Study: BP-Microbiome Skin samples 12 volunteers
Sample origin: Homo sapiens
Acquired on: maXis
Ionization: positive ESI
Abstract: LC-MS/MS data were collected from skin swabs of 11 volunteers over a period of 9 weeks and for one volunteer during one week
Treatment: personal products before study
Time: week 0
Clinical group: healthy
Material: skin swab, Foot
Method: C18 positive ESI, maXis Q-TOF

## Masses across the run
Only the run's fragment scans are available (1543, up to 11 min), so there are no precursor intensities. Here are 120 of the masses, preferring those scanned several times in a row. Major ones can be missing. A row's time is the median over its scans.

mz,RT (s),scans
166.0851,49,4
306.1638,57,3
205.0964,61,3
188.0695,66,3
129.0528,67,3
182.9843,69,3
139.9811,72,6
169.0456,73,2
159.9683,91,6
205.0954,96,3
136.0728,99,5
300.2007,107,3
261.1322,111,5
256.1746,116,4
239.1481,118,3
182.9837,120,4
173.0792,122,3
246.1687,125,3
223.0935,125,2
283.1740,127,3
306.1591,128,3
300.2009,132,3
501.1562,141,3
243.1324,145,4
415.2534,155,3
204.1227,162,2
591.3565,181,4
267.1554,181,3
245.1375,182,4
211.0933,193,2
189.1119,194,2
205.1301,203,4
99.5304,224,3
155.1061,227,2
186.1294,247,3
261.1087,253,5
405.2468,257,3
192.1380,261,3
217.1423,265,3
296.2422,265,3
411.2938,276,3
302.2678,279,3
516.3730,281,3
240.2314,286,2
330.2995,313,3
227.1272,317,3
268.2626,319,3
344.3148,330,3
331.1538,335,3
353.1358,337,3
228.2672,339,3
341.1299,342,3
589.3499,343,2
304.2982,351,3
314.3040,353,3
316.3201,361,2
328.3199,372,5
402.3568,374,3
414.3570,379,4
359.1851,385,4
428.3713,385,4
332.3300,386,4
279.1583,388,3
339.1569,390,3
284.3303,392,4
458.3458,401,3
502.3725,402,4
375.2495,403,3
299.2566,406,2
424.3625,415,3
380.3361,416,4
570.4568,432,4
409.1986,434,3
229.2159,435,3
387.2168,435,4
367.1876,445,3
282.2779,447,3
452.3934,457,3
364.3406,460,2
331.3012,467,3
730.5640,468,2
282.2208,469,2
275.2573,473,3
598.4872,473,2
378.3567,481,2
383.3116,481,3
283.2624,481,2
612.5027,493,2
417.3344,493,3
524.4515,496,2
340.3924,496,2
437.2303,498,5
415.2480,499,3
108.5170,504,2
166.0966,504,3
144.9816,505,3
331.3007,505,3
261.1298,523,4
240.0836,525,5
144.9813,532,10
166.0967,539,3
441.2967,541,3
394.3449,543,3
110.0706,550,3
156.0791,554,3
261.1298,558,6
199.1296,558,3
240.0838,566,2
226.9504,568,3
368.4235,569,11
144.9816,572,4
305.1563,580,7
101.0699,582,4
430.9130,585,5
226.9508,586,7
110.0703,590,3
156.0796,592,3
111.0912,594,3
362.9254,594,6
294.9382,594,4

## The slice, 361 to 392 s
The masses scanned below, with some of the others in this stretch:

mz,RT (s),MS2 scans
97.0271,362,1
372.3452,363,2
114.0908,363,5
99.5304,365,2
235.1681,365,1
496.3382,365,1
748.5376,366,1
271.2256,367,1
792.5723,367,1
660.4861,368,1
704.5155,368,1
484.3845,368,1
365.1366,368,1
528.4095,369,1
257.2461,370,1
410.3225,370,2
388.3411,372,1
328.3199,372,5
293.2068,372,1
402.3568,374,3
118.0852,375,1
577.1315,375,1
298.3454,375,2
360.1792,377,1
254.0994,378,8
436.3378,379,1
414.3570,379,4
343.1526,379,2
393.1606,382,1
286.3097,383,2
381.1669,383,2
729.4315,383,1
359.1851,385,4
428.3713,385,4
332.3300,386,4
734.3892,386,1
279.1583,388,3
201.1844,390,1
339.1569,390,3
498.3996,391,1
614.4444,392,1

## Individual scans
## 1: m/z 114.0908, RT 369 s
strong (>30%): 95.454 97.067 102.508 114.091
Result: Composition C6H12NO+; not identified further. A better scan would help confirm this.

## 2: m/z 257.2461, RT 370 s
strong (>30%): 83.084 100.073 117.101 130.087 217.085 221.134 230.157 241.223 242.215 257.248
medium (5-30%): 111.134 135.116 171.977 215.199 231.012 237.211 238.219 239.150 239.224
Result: Tentative composition C16H33O2+. A better scan would help confirm this. Much of the strong signal is not assigned to this ion.

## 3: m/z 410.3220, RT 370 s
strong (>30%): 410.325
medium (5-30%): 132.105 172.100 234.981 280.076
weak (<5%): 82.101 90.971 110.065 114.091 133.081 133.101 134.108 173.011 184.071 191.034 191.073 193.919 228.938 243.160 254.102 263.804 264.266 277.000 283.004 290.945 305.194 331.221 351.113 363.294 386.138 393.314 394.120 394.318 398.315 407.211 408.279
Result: Tentative composition C22H45NNaO4+. Another ion of the same compound would help confirm this.

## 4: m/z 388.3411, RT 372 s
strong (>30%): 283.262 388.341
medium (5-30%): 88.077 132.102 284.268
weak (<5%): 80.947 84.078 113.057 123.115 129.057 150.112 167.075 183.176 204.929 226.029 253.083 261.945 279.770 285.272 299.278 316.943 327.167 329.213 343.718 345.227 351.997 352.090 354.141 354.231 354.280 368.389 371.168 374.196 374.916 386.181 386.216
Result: Tentative composition C22H46NO4+. A better scan would help confirm this. Estimated probability 0.83.
Ranked candidates: Dioctyl adipate, CCCCCCCCOC(=O)CCCCC(=O)OCCCCCCCC as [M+NH4]+: 4% | 2-[2-(2-aminoethoxy)ethoxy]ethyl hexadecanoate, CCCCCCCCCCCCCCCC(=O)OCCOCCOCCN as [M+H]+: 3% | 2-[bis(2-hydroxyethyl)amino]ethyl hexadecanoate, CCCCCCCCCCCCCCCC(=O)OCCN(CCO)CCO as [M+H]+: 3% | something else: 90%

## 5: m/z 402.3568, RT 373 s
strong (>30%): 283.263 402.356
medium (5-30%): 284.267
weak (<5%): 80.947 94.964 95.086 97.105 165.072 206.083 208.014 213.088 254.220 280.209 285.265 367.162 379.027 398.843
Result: [M]+ of C23H48NO4; a weak lead is 2-hexadecanoyloxyethyl-bis(2-hydroxyethyl)-methylazanium, CCCCCCCCCCCCCCCC(=O)OCC[N+](C)(CCO)CCO or something close to it. A better scan would help confirm this. Estimated probability 0.64.

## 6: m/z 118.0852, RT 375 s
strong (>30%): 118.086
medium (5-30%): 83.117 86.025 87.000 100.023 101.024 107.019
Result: Tentative composition C5H12NO2+. A better scan would help confirm this.

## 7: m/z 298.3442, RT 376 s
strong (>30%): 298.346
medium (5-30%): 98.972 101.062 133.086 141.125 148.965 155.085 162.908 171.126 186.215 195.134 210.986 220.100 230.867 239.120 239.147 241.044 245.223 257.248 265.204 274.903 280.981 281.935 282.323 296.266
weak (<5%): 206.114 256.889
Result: Tentative composition C20H44N+. A better scan would help confirm this. Much of the strong signal is not assigned to this ion.

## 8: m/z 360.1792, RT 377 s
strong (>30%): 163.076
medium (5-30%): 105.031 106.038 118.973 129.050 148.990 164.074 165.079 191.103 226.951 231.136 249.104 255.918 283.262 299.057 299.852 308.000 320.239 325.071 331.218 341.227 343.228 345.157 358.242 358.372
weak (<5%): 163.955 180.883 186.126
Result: Tentative composition C20H26NO5+. A better scan would help confirm this. Estimated probability 0.79.

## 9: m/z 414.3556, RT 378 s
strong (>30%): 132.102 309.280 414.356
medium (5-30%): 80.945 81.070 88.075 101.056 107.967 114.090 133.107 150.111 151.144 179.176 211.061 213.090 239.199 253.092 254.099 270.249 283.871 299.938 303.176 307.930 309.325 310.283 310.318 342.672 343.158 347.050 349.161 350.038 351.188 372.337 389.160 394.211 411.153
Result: Tentative composition C24H48NO4+. A better scan would help confirm this.

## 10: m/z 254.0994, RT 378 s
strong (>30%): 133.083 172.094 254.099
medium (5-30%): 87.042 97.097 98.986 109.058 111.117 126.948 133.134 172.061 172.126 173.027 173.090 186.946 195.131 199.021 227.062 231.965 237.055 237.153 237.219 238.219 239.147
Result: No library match. Formula: undetermined.

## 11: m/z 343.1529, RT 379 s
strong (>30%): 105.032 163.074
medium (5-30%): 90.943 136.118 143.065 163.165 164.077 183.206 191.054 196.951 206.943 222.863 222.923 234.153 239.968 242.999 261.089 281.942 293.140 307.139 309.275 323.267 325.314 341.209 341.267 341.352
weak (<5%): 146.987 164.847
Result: Tentative composition C20H23O5+. Much of the strong signal is not assigned to this ion.

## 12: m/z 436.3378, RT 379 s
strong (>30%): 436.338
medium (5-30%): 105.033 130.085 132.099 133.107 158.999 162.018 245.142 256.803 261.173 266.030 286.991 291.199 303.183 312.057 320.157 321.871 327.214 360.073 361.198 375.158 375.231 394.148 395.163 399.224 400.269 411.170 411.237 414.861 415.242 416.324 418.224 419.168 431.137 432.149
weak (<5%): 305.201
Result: Tentative composition C24H47NNaO4+. Another ion of the same compound would help confirm this.

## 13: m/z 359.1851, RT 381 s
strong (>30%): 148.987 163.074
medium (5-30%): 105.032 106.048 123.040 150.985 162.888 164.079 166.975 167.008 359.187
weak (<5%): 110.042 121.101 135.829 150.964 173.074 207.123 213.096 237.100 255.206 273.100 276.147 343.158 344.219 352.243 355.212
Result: Composition C21H27O5+; not identified further. A better scan would help confirm this. Much of the strong signal is not assigned to this ion.

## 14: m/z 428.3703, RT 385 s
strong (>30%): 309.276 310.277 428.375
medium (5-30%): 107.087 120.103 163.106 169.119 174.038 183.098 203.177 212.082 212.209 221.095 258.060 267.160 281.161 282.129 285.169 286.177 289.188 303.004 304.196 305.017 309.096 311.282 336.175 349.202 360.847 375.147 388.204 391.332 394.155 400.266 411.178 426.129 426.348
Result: Tentative composition C25H50NO4+. A better scan would help confirm this. Much of the strong signal is not assigned to this ion.

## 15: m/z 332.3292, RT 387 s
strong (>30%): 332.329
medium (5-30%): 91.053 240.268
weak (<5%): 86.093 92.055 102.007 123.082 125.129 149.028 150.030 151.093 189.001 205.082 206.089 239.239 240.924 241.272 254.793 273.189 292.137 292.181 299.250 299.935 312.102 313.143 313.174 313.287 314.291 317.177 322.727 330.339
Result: [M]+ of C23H42N; a weak lead is Benzyl-dimethyl-tetradecylammonium, CCCCCCCCCCCCCC[N+](C)(C)Cc1ccccc1 or something close to it.

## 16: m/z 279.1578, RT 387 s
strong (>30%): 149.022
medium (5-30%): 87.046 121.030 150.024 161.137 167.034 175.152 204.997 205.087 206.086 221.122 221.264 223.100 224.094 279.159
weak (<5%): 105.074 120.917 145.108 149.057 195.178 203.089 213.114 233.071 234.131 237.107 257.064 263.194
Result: Likely formula C16H22O4 ([M+H]+, ion C16H23O4+). Estimated probability 0.96.
Ranked candidates for C16H22O4 [M+H]+: Diisobutyl phthalate, CC(C)COC(=O)c1ccccc1C(=O)OCC(C)C: 9% | Dibutyl phthalate, CCCCOC(=O)c1ccccc1C(=O)OCCCC: 5% | something else: 86%

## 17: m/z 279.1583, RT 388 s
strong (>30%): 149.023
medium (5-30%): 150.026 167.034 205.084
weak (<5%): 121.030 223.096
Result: Likely formula C16H22O4 ([M+H]+, ion C16H23O4+). A better scan would help confirm this. Estimated probability 0.84.
Ranked candidates for C16H22O4 [M+H]+: Dibutyl phthalate, CCCCOC(=O)c1ccccc1C(=O)OCCCC: 21% | Dibutyl terephthalate, CCCCOC(=O)c1ccc(C(=O)OCCCC)cc1: 4% | Diisobutyl phthalate, CC(C)COC(=O)c1ccccc1C(=O)OCC(C)C: 3% | something else: 72%

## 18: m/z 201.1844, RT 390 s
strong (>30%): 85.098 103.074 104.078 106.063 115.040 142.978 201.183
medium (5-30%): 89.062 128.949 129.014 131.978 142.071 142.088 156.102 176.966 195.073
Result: Tentative composition C12H25O2+. Much of the strong signal is not assigned to this ion.

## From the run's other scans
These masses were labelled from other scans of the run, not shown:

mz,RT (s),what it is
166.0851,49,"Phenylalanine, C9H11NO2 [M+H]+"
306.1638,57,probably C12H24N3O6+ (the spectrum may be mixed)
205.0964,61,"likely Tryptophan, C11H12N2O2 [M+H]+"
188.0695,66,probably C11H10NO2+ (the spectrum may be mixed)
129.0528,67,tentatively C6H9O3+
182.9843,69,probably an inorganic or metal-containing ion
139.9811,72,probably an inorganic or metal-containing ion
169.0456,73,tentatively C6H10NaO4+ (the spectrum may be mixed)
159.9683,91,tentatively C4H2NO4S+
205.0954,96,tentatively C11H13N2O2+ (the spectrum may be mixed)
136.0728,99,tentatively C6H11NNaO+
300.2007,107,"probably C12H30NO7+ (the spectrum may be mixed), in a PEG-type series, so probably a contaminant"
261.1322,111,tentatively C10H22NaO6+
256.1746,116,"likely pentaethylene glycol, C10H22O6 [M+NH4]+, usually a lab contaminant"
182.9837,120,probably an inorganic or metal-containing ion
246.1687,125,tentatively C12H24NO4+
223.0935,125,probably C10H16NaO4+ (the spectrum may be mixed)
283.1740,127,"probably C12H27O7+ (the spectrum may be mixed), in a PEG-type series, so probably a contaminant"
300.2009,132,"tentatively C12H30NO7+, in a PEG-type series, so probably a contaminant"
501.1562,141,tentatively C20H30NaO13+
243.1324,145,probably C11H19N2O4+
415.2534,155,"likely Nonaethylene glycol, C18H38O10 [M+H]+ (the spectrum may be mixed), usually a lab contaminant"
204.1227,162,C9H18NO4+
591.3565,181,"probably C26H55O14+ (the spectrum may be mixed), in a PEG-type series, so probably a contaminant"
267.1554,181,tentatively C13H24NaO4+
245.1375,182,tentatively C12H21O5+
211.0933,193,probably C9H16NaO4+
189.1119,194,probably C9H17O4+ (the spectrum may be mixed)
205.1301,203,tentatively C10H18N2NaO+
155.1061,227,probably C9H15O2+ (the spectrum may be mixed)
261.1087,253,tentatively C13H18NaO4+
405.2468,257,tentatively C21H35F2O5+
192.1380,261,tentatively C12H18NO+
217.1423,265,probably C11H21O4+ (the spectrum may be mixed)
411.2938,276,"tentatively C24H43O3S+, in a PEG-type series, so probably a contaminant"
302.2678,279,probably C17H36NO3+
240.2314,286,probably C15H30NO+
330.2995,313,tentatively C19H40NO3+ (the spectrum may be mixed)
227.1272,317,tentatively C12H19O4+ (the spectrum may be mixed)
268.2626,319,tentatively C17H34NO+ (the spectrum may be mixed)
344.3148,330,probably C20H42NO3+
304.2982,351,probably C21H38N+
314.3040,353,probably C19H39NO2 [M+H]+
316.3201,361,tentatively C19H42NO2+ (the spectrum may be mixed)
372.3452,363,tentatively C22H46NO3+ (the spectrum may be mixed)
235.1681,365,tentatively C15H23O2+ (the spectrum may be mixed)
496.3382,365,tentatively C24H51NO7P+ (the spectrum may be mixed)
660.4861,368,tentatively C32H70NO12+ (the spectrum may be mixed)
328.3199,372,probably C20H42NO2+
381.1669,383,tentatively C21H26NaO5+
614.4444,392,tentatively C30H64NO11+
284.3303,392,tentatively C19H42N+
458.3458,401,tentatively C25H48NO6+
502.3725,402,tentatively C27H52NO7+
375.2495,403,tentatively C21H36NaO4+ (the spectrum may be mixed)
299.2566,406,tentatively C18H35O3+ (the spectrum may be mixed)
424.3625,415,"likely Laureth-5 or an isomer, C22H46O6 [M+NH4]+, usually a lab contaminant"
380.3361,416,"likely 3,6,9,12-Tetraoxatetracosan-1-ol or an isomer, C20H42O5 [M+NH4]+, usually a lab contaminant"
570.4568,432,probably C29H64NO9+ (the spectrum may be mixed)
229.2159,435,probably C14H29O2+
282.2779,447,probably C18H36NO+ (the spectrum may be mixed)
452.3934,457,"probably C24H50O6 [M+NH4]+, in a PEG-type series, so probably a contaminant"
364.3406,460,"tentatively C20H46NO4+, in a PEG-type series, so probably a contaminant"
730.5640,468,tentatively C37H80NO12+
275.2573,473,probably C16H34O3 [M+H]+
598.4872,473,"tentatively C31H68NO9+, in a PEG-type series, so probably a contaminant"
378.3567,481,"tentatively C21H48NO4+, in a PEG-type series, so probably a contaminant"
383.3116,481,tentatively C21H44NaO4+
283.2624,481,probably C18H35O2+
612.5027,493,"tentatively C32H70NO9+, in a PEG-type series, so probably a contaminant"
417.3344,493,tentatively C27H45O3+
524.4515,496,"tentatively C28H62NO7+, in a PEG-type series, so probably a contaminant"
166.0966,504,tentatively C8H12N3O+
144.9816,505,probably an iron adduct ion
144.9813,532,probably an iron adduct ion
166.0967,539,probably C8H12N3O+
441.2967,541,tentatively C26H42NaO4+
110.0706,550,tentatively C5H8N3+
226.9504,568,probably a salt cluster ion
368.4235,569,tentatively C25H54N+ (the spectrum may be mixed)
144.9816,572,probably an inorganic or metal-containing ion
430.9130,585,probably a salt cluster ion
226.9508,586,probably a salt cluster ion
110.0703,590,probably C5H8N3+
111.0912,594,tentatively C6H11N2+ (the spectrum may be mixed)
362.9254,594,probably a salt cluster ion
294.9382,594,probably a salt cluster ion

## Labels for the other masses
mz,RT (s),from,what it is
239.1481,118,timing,"probably [M+H]+ of the molecule that gives 256.1746 (likely pentaethylene glycol), usually a lab contaminant"
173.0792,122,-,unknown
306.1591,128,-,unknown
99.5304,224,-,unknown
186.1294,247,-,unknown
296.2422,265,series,"likely a PEG-type polymer or detergent, one of a series with steps of C2H4O"
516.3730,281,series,"likely a PEG-type polymer or detergent, one of a series with steps of C2H4O"
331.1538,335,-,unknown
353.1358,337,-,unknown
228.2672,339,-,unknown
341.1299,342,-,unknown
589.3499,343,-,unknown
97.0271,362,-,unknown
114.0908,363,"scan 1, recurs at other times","probably C6H12NO+ (perhaps background, or a peak's tail)"
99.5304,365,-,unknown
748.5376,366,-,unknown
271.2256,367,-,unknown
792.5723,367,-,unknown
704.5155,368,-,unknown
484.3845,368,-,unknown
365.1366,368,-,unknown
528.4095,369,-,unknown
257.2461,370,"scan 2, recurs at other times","tentatively C16H33O2+ (the spectrum may be mixed) (perhaps background, or a peak's tail)"
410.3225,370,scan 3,tentatively C22H45NNaO4+
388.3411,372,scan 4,tentatively C22H46NO4+
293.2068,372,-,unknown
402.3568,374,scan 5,"tentatively 2-hexadecanoyloxyethyl-bis(2-hydroxyethyl)-methylazanium or an isomer, C23H48NO4 [M]+, usually a lab contaminant"
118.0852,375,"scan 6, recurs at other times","tentatively C5H12NO2+ (perhaps background, or a peak's tail)"
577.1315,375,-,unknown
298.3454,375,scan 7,tentatively C20H44N+ (the spectrum may be mixed)
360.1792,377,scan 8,tentatively C20H26NO5+
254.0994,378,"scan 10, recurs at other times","unknown (perhaps background, or a peak's tail)"
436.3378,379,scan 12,tentatively C24H47NNaO4+
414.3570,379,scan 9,tentatively C24H48NO4+
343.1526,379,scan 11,tentatively C20H23O5+ (the spectrum may be mixed)
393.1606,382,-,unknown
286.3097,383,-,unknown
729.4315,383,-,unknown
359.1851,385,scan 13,probably C21H27O5+ (the spectrum may be mixed)
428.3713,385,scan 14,tentatively C25H50NO4+ (the spectrum may be mixed)
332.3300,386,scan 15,"tentatively Benzyl-dimethyl-tetradecylammonium or an isomer, C23H42N [M]+, usually a lab contaminant"
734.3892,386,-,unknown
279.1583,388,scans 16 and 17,probably C16H22O4 [M+H]+
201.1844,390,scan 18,tentatively C12H25O2+ (the spectrum may be mixed)
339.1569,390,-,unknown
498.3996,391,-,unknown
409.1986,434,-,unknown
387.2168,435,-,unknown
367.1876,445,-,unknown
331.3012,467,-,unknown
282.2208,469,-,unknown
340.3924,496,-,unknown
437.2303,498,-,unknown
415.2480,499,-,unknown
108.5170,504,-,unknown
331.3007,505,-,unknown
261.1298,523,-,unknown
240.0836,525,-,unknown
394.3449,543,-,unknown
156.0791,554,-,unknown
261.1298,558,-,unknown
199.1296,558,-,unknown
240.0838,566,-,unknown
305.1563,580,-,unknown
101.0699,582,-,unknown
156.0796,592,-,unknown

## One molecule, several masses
- At 116 s, 2 masses probably come from one molecule, likely pentaethylene glycol (C10H22O6), usually a lab contaminant: 256.1746 [M+NH4]+ and 239.1481 [M+H]+.